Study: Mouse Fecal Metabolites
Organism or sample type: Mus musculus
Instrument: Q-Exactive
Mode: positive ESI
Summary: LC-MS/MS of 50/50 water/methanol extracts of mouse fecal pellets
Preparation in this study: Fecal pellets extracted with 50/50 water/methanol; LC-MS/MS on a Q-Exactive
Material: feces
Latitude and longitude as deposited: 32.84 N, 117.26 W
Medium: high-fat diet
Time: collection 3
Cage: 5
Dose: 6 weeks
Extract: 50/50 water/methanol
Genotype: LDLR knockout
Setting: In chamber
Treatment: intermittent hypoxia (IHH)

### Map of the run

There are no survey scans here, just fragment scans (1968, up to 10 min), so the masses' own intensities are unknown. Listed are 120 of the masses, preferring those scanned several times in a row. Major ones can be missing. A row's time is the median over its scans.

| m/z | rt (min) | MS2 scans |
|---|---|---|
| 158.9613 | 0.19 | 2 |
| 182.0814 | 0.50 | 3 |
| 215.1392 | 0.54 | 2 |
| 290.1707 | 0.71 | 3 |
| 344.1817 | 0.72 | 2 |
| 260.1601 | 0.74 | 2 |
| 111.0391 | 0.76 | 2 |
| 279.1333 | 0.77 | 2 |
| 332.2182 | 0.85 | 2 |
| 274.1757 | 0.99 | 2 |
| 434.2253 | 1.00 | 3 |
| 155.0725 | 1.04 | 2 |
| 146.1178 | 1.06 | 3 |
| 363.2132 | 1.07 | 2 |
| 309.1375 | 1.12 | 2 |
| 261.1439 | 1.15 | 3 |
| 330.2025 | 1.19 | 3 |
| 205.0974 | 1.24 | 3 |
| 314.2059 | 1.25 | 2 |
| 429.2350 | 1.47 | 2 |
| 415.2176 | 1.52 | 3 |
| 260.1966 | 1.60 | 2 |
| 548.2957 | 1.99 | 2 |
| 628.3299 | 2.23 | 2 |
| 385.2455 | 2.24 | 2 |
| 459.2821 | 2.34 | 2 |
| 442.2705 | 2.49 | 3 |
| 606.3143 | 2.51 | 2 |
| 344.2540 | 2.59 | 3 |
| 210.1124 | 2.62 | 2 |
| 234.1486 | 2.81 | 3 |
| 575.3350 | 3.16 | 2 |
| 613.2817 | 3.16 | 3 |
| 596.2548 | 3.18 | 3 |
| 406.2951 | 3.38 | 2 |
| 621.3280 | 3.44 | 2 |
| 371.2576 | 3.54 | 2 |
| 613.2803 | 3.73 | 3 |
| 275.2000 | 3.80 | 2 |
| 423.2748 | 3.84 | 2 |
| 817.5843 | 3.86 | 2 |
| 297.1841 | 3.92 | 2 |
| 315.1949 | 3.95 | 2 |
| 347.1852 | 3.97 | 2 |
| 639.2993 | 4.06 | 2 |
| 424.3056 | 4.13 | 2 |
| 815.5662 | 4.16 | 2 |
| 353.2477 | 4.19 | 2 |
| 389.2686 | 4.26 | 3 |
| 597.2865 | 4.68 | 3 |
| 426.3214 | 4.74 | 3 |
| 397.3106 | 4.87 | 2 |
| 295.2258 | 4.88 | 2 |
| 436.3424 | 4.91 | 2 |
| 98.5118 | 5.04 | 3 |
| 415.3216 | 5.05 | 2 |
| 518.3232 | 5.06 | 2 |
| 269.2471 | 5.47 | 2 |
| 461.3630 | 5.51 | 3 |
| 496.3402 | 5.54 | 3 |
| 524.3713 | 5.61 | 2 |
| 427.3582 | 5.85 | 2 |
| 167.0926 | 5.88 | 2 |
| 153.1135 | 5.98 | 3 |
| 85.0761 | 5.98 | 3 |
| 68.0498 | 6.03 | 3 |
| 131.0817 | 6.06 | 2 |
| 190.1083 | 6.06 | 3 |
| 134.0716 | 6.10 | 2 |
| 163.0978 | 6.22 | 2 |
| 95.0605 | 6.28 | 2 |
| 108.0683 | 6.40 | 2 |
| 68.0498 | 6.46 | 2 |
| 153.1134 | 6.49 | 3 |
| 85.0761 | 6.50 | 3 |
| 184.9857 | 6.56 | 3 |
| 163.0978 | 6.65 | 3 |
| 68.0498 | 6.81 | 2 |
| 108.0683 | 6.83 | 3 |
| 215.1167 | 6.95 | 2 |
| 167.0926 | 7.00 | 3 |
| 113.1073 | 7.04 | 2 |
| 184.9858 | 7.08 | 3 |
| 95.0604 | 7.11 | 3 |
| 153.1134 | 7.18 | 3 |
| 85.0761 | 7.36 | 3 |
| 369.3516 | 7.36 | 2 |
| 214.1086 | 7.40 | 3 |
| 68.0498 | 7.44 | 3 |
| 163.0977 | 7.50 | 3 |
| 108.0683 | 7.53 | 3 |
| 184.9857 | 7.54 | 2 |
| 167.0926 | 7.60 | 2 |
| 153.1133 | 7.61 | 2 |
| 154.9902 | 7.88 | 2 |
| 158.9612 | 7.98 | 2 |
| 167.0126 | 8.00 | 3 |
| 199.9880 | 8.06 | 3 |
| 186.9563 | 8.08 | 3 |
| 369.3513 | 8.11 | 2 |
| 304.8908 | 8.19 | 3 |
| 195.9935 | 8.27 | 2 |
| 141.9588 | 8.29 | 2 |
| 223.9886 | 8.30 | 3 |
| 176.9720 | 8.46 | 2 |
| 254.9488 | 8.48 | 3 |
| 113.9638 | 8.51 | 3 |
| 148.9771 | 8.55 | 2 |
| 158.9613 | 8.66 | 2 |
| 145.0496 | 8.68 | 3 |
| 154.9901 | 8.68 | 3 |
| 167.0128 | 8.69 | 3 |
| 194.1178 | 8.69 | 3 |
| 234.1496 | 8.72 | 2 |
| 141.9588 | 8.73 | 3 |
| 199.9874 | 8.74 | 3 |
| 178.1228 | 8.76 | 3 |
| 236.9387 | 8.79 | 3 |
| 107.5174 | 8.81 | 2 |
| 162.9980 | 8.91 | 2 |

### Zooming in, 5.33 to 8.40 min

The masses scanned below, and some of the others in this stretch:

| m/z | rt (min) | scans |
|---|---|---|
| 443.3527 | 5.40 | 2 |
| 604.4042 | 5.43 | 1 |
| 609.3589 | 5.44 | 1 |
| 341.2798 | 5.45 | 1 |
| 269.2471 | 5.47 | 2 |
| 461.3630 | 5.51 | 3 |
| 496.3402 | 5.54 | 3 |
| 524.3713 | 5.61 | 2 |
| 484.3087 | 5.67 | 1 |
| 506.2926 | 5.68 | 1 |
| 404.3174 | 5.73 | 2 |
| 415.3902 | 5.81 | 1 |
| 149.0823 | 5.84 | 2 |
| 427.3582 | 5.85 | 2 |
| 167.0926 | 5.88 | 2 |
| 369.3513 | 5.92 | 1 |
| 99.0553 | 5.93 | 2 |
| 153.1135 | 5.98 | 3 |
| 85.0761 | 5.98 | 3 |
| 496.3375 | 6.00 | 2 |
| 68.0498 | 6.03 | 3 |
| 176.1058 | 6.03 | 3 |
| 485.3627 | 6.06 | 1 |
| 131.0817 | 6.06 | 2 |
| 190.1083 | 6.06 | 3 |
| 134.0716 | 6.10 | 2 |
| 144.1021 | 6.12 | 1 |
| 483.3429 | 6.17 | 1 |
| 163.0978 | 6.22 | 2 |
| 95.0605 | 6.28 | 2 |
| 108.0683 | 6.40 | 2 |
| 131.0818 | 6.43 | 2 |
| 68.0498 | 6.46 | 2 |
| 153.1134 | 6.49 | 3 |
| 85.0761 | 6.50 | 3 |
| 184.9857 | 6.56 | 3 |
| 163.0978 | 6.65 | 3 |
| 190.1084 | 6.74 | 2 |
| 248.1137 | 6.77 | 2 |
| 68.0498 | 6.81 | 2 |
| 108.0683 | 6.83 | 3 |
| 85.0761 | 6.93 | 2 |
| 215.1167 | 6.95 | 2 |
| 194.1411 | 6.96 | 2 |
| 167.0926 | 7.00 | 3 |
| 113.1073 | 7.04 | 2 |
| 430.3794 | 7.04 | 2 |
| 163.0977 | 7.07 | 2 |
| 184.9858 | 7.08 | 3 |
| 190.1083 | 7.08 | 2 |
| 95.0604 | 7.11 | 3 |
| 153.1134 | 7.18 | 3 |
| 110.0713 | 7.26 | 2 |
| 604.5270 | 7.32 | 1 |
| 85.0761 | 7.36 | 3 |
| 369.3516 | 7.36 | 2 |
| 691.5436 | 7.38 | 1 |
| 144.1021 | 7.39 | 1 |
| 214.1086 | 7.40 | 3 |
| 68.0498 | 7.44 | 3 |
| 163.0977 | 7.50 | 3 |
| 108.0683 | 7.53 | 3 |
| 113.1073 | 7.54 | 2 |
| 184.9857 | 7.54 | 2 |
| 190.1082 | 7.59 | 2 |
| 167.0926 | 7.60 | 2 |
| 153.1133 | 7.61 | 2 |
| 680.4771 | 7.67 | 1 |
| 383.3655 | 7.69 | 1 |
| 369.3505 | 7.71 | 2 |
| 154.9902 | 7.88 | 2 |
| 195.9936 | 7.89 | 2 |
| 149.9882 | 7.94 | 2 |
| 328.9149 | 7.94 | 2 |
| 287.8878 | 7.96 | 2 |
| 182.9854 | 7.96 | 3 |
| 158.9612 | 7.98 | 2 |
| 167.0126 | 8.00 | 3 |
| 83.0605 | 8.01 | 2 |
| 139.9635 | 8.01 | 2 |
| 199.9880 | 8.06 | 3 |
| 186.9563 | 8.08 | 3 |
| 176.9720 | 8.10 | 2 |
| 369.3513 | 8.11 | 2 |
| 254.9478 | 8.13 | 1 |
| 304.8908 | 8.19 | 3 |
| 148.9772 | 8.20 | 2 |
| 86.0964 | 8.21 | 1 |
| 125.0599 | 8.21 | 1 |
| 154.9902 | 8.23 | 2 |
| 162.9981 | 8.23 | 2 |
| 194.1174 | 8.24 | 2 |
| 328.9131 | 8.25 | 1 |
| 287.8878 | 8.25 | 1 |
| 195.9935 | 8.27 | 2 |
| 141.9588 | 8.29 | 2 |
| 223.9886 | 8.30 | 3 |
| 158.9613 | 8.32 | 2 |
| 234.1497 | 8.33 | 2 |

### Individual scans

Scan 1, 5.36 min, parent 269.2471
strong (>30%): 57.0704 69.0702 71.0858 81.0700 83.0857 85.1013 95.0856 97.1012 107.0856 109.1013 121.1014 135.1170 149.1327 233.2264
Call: Ion formula C17H33O2+; adduct and structure open. (p = 1.00). Likely class: Fatty Acyls.
Peak assignments:
  57.0704 C4H9+
  69.0702 C5H9+
  71.0858 C5H11+ loss of C12H22O2
  81.0700 C6H9+ loss of C11H24O2
  83.0857 C6H11+ loss of C11H22O2
  85.1013 C6H13+ loss of C11H20O2
  95.0856 C7H11+ loss of C10H22O2
  97.1012 C7H13+ loss of C10H20O2
  107.0856 C8H11+
  109.1013 C8H13+ loss of C9H20O2
  121.1014 C9H13+
  135.1170 C10H15+
  233.2264 C17H29+ loss of 2 H2O
Possible structures for C17H34O3 [M+H-H2O]+ (probability):
  methyl 7-hydroxyhexadecanoate, CCCCCCCCCC(O)CCCCCC(=O)OC, p=0.07
  methyl 10-hydroxyhexadecanoate, CCCCCCC(O)CCCCCCCCC(=O)OC, p=0.07
  methyl 8-hydroxyhexadecanoate, CCCCCCCCC(O)CCCCCCC(=O)OC, p=0.06
  methyl 6-hydroxyhexadecanoate, CCCCCCCCCCC(O)CCCCC(=O)OC, p=0.05
  methyl 9-hydroxyhexadecanoate, CCCCCCCC(O)CCCCCCCC(=O)OC, p=0.03
  other, p=0.72

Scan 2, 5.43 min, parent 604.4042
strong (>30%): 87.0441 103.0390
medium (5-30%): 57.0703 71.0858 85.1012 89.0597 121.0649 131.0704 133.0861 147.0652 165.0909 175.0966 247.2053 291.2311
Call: Tentatively CCCCCCCCCc1ccc(OCCOCCOCCOCCOCCOCCOCCOCC(=O)O)cc1 or a related isomer (C31H54O10, [M+NH4]+). (p = 0.52). Likely class: Phenol ethers.
Peak assignments:
  57.0703 C4H9+
  71.0858 C5H11+
  85.1012 C6H13+
  87.0441 C4H7O2+
  89.0597 C4H9O2+
  103.0390 C4H7O3+
  121.0649 C8H9O+
  131.0704 C6H11O3+
  133.0861 C6H13O3+
  147.0652 C6H11O4+
  165.0909 C10H13O2+
  175.0966 C8H15O4+
  247.2053 C17H27O+
  291.2311 C19H31O2+
Possible structures for C31H54O10 [M+NH4]+ (probability):
  CCCCCCCCCc1ccc(OCCOCCOCCOCCOCCOCCOCCOCC(=O)O)cc1, p=0.39
  CCC(C)CCC(CC)c1ccc(OCCOCCOCCOCCOCCOCCOCCOCC(=O)O)cc1, p=0.05
  CCCCCCC(C)(C)c1ccc(OCCOCCOCCOCCOCCOCCOCCOCC(=O)O)cc1 (in silico), p=0.03
  other, p=0.53

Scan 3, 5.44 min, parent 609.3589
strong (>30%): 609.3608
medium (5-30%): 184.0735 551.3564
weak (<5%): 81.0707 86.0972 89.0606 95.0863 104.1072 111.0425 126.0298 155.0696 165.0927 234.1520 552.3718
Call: Comes out with scan 2, and together they fit one molecule, C31H54O10, as [M+NH4]+ there and [M+Na]+ here. Going by this scan only: Fragments with one fitting formula: 104.1072 C5H14NO+, 95.0863 C7H11+, 89.0606 C4H9O2+, 86.0972 C5H12N+, 81.0707 C6H9+. Commonly read as 104.1072 (choline), 89.0606 (polyethylene glycol unit), though other structures fit.

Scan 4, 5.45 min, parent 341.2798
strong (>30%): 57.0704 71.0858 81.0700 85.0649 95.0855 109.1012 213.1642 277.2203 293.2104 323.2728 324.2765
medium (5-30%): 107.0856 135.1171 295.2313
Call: Fragments with one fitting formula: 135.1171 C10H15+, 109.1012 C8H13+, 107.0856 C8H11+, 95.0855 C7H11+, 81.0700 C6H9+, 71.0858 C5H11+, 57.0704 C4H9+.

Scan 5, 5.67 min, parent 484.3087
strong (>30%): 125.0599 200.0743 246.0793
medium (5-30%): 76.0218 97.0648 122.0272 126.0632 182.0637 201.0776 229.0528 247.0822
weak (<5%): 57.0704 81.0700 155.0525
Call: Best ion formula, uncertain: C26H46NO5S+. (p = 0.84). Likely class: Carboxylic acids and derivatives.
Peak assignments:
  76.0218 C2H6NS+
  97.0648 C6H9O+
  122.0272 C3H8NO2S+
  125.0599 C7H9O2+
  155.0525 C8H11OS+
  182.0637 C9H12NOS+
  200.0743 C9H14NO2S+
  229.0528 C10H13O4S+
  246.0793 C10H16NO4S+

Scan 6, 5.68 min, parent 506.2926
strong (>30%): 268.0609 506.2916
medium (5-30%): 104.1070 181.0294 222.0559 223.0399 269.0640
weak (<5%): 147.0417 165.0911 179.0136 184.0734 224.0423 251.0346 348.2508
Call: Best ion formula, uncertain: C26H45NNaO5S+. This ion alone may not settle the call.

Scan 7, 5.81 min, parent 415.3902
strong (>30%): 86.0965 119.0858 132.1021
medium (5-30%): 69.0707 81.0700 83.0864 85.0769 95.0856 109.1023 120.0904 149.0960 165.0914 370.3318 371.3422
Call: Ranked ion formulas (unconfirmed): C24H51N2O3+, score 0.33. Precursor loses C2H7N to 370.3318. Fragments with one fitting formula: 119.0858 C9H11+, 109.1023 C8H13+, 95.0856 C7H11+, 86.0965 C5H12N+, 85.0769 C4H9N2+, 83.0864 C6H11+, 81.0700 C6H9+, 69.0707 C5H9+. Commonly read as 86.0965 (leucine or isoleucine immonium), though other structures fit.

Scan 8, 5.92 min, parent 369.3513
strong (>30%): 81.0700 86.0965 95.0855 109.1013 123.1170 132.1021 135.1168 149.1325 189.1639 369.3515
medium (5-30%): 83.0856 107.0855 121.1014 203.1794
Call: Fragments with one fitting formula: 149.1325 C11H17+, 135.1168 C10H15+, 123.1170 C9H15+, 121.1014 C9H13+, 109.1013 C8H13+, 107.0855 C8H11+, 95.0855 C7H11+, 86.0965 C5H12N+, 83.0856 C6H11+, 81.0700 C6H9+. Commonly read as 86.0965 (leucine or isoleucine immonium), though other structures fit.

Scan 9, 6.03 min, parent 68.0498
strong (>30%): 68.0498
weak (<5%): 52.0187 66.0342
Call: C4H6N+; most likely C4H5N as [M+H]+. No structure assigned.

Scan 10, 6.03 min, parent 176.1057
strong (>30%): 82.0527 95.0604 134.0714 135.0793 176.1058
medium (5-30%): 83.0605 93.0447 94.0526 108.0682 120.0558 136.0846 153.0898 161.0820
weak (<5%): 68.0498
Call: Best ion formula, uncertain: C11H14NO+. This spectrum alone may not be enough to confirm it.

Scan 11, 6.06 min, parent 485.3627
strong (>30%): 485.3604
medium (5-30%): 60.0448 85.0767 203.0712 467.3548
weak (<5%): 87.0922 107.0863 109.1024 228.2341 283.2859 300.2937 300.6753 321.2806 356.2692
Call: Best ion formula, uncertain: C31H49O4+.

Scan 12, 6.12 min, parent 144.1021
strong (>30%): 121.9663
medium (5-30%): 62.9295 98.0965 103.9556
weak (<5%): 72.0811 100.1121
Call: Best ion formula, uncertain: C7H14NO2+. Some main peaks are unassigned, so the spectrum may be mixed.

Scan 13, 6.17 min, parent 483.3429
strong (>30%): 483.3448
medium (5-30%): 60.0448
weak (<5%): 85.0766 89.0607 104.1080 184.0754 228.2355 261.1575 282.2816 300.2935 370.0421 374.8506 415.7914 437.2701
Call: Fragments with one fitting formula: 104.1080 C5H14NO+, 89.0607 C4H9O2+, 85.0766 C4H9N2+, 60.0448 C2H6NO+. Commonly read as 104.1080 (choline), 89.0607 (polyethylene glycol unit), though other structures fit.

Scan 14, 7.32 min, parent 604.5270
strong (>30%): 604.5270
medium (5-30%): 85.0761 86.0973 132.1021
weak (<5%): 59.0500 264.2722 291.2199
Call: Fragments with one fitting formula: 86.0973 C5H12N+, 85.0761 C4H9N2+, 59.0500 C3H7O+. Commonly read as 86.0973 (leucine or isoleucine immonium), though other structures fit.

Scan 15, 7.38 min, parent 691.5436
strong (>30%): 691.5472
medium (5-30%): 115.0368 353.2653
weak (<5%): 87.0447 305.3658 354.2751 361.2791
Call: Best ion formula, uncertain: C40H76NaO7+. (p = 0.82).
Peak assignments:
  87.0447 C4H7O2+
  115.0368 C3H8NaO3+
  353.2653 C19H38NaO4+
  691.5472 C40H76NaO7+ precursor

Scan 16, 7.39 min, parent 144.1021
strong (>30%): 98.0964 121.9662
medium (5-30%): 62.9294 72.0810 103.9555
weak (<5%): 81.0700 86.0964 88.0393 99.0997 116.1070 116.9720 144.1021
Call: Best ion formula, uncertain: C7H14NO2+. Some main peaks are unassigned, so the spectrum may be mixed.

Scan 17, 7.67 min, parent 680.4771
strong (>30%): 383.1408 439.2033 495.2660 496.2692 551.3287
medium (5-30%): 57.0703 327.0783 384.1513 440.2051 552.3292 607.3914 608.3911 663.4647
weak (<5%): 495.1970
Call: Likely Tris(2,4-di-tert-butylphenyl)phosphate, CC(C)(C)c1ccc(OP(=O)(Oc2ccc(C(C)(C)C)cc2C(C)(C)C)Oc2ccc(C(C)(C)C)cc2C(C)(C)C)c(C(C)(C)C)c1 (C42H63O4P, [M+NH4]+). (p = 0.84). Likely class: Organic phosphoric acids and derivatives.
Peak assignments:
  57.0703 C4H9+
  327.0783 C18H16O4P+
  383.1408 C22H24O4P+
  439.2033 C26H32O4P+
  495.2660 C30H40O4P+ loss of C12H27N
  551.3287 C34H48O4P+ loss of C8H19N
  607.3914 C38H56O4P+ loss of C4H11N
Possible structures for C42H63O4P [M+NH4]+ (probability):
  Tris(2,4-di-tert-butylphenyl)phosphate, CC(C)(C)c1ccc(OP(=O)(Oc2ccc(C(C)(C)C)cc2C(C)(C)C)Oc2ccc(C(C)(C)C)cc2C(C)(C)C)c(C(C)(C)C)c1, p=0.84
  other, p=0.16

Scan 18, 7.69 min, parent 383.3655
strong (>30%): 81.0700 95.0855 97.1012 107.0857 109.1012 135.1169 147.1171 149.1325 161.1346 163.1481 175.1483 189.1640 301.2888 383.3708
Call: Ranked ion formulas (unconfirmed): C28H47+, score 0.27. Fragments with one fitting formula: 163.1481 C12H19+, 149.1325 C11H17+, 147.1171 C11H15+, 135.1169 C10H15+, 109.1012 C8H13+, 107.0857 C8H11+, 97.1012 C7H13+, 95.0855 C7H11+, 81.0700 C6H9+.

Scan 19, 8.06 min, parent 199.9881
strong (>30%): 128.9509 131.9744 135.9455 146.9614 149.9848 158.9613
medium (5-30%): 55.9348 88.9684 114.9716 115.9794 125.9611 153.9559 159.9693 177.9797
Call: Likely inorganic or metal-containing ion. (p = 0.80)

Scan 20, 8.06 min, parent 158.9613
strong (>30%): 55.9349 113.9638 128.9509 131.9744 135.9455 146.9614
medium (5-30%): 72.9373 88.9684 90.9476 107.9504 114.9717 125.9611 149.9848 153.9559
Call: Likely salt cluster ion. (p = 0.80)

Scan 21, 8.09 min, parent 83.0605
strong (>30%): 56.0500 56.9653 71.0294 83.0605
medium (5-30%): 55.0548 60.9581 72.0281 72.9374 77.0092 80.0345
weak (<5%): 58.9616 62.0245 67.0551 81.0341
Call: Best ion formula, uncertain: C4H7N2+. This ion alone may not settle the call. Some main peaks are unassigned, so the spectrum may be mixed.

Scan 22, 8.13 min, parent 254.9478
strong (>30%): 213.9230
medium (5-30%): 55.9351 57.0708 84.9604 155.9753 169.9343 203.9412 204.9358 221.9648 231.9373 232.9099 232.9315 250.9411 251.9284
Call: Likely inorganic or metal-containing ion. (p = 0.80)

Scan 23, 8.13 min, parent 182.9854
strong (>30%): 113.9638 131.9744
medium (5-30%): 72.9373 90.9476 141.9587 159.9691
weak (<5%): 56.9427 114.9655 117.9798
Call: Likely inorganic or metal-containing ion. (p = 0.80)

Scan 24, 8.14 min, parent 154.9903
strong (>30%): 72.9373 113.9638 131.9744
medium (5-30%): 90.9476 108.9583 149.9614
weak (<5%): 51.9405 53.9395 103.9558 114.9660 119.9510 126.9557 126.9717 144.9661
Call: Likely inorganic or metal-containing ion. (p = 0.80)

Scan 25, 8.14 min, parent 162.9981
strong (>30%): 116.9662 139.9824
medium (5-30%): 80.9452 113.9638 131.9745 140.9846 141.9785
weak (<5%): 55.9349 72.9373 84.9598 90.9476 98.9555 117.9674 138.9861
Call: Likely inorganic or metal-containing ion. (p = 0.80)

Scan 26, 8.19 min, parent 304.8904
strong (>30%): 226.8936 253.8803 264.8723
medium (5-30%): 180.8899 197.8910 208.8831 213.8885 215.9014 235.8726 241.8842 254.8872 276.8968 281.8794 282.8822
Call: Likely inorganic or metal-containing ion. (p = 0.80)

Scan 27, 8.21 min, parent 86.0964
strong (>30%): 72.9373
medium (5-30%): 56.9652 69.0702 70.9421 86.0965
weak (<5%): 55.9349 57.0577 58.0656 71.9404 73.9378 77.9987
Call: Best ion formula, uncertain: C5H12N+. May be an in-source fragment. Some main peaks are unassigned, so the spectrum may be mixed.

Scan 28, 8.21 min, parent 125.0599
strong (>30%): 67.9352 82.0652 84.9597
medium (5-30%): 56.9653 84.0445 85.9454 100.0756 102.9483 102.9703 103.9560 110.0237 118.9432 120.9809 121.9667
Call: Fragments with one fitting formula: 84.0445 C4H6NO+. Commonly read as 84.0445 (glutamate or glutamine fragment), though other structures fit.

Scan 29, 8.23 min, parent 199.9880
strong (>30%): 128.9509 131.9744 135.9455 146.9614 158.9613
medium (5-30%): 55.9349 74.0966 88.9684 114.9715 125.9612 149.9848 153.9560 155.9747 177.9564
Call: Likely inorganic or metal-containing ion. (p = 0.80)

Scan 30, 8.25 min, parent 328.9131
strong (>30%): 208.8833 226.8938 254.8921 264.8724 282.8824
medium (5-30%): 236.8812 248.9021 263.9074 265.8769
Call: Likely inorganic or metal-containing ion. (p = 0.80)

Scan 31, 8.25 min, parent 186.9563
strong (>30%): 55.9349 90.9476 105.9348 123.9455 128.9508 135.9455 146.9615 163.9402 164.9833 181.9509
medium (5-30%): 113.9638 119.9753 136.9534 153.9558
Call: Likely inorganic or metal-containing ion. (p = 0.80)

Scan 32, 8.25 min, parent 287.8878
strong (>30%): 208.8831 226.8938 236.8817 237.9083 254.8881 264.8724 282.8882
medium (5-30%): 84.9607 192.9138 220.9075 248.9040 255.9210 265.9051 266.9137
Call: Likely inorganic or metal-containing ion. (p = 0.80)

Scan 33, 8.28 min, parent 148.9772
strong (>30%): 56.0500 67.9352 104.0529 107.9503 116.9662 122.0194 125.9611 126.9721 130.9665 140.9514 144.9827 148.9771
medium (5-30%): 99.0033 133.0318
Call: Likely inorganic or metal-containing ion. (p = 0.80)

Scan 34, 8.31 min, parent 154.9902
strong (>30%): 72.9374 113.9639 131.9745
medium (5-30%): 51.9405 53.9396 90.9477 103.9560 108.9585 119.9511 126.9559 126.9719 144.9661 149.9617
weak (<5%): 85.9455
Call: Likely inorganic or metal-containing ion. (p = 0.80)

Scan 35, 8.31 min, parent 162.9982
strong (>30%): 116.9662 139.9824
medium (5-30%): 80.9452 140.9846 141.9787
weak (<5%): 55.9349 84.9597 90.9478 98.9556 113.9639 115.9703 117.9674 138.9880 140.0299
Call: Likely inorganic or metal-containing ion. (p = 0.80)

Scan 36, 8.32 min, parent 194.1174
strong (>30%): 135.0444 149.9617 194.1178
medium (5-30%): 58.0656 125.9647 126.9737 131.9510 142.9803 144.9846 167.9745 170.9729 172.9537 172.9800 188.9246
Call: C11H16NO2+; most likely C11H15NO2 as [M+H]+. No structure assigned.

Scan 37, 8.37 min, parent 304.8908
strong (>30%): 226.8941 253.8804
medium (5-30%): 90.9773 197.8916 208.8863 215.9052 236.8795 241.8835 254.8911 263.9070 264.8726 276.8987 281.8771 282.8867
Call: Likely inorganic or metal-containing ion. (p = 0.80)

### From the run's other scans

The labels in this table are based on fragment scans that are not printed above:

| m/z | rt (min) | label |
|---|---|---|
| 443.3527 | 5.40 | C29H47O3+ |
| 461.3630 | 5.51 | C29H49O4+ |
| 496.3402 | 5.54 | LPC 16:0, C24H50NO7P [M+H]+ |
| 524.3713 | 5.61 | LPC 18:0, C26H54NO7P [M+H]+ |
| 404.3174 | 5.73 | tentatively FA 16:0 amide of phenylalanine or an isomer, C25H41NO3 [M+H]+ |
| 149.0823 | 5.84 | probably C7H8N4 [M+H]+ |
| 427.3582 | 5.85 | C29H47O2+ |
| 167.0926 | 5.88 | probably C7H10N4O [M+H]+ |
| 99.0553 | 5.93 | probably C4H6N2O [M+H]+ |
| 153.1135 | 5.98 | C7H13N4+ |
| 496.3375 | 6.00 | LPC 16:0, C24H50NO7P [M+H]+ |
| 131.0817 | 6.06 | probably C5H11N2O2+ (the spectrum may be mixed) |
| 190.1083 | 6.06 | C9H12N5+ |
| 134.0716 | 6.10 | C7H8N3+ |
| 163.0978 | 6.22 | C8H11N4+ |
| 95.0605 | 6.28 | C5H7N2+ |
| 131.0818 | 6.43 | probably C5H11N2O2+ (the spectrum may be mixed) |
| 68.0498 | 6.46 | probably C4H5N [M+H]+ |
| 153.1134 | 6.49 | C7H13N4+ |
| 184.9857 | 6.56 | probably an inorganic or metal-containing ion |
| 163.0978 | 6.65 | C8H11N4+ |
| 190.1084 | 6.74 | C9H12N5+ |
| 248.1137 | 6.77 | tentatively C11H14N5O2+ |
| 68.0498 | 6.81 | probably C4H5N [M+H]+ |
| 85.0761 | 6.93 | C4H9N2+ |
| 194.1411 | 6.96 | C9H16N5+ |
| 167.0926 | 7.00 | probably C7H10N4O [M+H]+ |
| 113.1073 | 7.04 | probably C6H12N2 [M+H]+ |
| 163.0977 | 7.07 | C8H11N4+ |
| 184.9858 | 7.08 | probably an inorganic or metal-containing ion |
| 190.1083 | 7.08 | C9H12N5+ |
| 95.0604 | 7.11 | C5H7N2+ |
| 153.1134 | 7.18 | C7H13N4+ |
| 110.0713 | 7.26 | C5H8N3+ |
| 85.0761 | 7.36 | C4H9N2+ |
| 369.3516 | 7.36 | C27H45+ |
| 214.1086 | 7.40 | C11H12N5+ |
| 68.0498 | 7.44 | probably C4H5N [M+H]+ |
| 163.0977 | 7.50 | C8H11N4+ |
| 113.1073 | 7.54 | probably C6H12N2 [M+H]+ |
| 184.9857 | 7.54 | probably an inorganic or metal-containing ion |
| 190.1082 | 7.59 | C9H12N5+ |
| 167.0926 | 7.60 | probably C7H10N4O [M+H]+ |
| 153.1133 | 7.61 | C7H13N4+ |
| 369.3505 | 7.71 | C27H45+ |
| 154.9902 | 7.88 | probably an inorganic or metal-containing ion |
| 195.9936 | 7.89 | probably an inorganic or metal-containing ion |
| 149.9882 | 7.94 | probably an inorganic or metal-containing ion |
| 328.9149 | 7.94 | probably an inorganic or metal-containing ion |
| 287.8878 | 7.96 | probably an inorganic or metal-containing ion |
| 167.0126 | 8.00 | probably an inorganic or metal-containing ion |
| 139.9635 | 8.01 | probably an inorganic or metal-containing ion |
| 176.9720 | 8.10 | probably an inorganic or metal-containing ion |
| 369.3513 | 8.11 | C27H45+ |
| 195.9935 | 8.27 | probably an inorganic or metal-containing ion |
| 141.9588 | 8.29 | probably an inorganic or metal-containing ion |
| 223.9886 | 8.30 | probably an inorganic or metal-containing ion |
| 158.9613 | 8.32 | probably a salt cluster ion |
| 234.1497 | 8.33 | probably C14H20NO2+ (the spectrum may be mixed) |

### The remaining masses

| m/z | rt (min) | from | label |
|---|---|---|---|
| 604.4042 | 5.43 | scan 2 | tentatively CCCCCCCCCc1ccc(OCCOCCOCCOCCOCCOCCOCCOCC(=O)O)cc1 or an isomer, C31H54O10 [M+NH4]+, usually a lab contaminant |
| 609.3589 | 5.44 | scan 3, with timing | probably [M+Na]+ of the molecule that gives 604.4042 (C31H54O10), usually a lab contaminant |
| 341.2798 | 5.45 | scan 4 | unlabelled |
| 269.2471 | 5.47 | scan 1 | C17H33O2+ |
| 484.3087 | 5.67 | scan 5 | tentatively C26H46NO5S+ |
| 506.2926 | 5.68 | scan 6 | tentatively C26H45NNaO5S+ |
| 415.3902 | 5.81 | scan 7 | unlabelled |
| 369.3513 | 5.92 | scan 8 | unlabelled |
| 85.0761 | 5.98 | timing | probably [M+NH4]+ of the molecule that gives 68.0498 (C4H5N) |
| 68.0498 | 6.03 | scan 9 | probably C4H5N [M+H]+ |
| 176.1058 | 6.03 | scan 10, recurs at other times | tentatively C11H14NO+ (perhaps background, or a peak's tail) |
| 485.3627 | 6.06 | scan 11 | tentatively C31H49O4+ |
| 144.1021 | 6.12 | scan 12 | tentatively C7H14NO2+ (the spectrum may be mixed) |
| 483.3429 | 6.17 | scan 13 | unlabelled |
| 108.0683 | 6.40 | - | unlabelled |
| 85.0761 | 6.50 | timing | probably [M+NH4]+ of the molecule that gives 68.0498 (C4H5N) |
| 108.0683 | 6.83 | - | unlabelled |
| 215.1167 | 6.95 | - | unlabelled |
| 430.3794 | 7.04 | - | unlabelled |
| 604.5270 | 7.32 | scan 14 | unlabelled |
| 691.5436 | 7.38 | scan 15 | tentatively C40H76NaO7+ |
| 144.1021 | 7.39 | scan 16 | tentatively C7H14NO2+ (the spectrum may be mixed) |
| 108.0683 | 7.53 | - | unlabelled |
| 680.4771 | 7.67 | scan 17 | likely Tris(2,4-di-tert-butylphenyl)phosphate, C42H63O4P [M+NH4]+, usually a lab contaminant |
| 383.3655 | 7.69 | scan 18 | unlabelled |
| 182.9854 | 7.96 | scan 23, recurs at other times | probably an inorganic or metal-containing ion (perhaps background, or a peak's tail) |
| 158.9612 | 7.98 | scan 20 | probably a salt cluster ion |
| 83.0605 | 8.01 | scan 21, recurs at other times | tentatively C4H7N2+ (the spectrum may be mixed) (perhaps background, or a peak's tail) |
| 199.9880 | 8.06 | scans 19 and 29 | probably an inorganic or metal-containing ion |
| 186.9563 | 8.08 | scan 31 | probably an inorganic or metal-containing ion |
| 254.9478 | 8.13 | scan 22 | probably an inorganic or metal-containing ion |
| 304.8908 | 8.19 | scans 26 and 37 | probably an inorganic or metal-containing ion |
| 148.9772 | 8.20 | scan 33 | probably an inorganic or metal-containing ion |
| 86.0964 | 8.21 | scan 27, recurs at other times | tentatively C5H12N+ (the spectrum may be mixed) (perhaps background, or a peak's tail) |
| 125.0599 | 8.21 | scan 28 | unlabelled |
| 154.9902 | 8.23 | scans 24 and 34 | probably an inorganic or metal-containing ion |
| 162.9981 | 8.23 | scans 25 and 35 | probably an inorganic or metal-containing ion |
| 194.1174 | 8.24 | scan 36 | probably C11H15NO2 [M+H]+ |
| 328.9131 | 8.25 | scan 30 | probably an inorganic or metal-containing ion |
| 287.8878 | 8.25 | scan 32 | probably an inorganic or metal-containing ion |

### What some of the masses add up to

- At 5.43 min, 2 masses probably come from one molecule, tentatively CCCCCCCCCc1ccc(OCCOCCOCCOCCOCCOCCOCCOCC(=O)O)cc1 or an isomer (C31H54O10), usually a lab contaminant: 604.4042 [M+NH4]+ and 609.3589 [M+Na]+.
- At 6.03 min, 2 masses probably come from one molecule, C4H5N: 68.0498 [M+H]+ and 85.0761 [M+NH4]+.
- At 6.46 min, 2 masses probably come from one molecule, C4H5N: 68.0498 [M+H]+ and 85.0761 [M+NH4]+.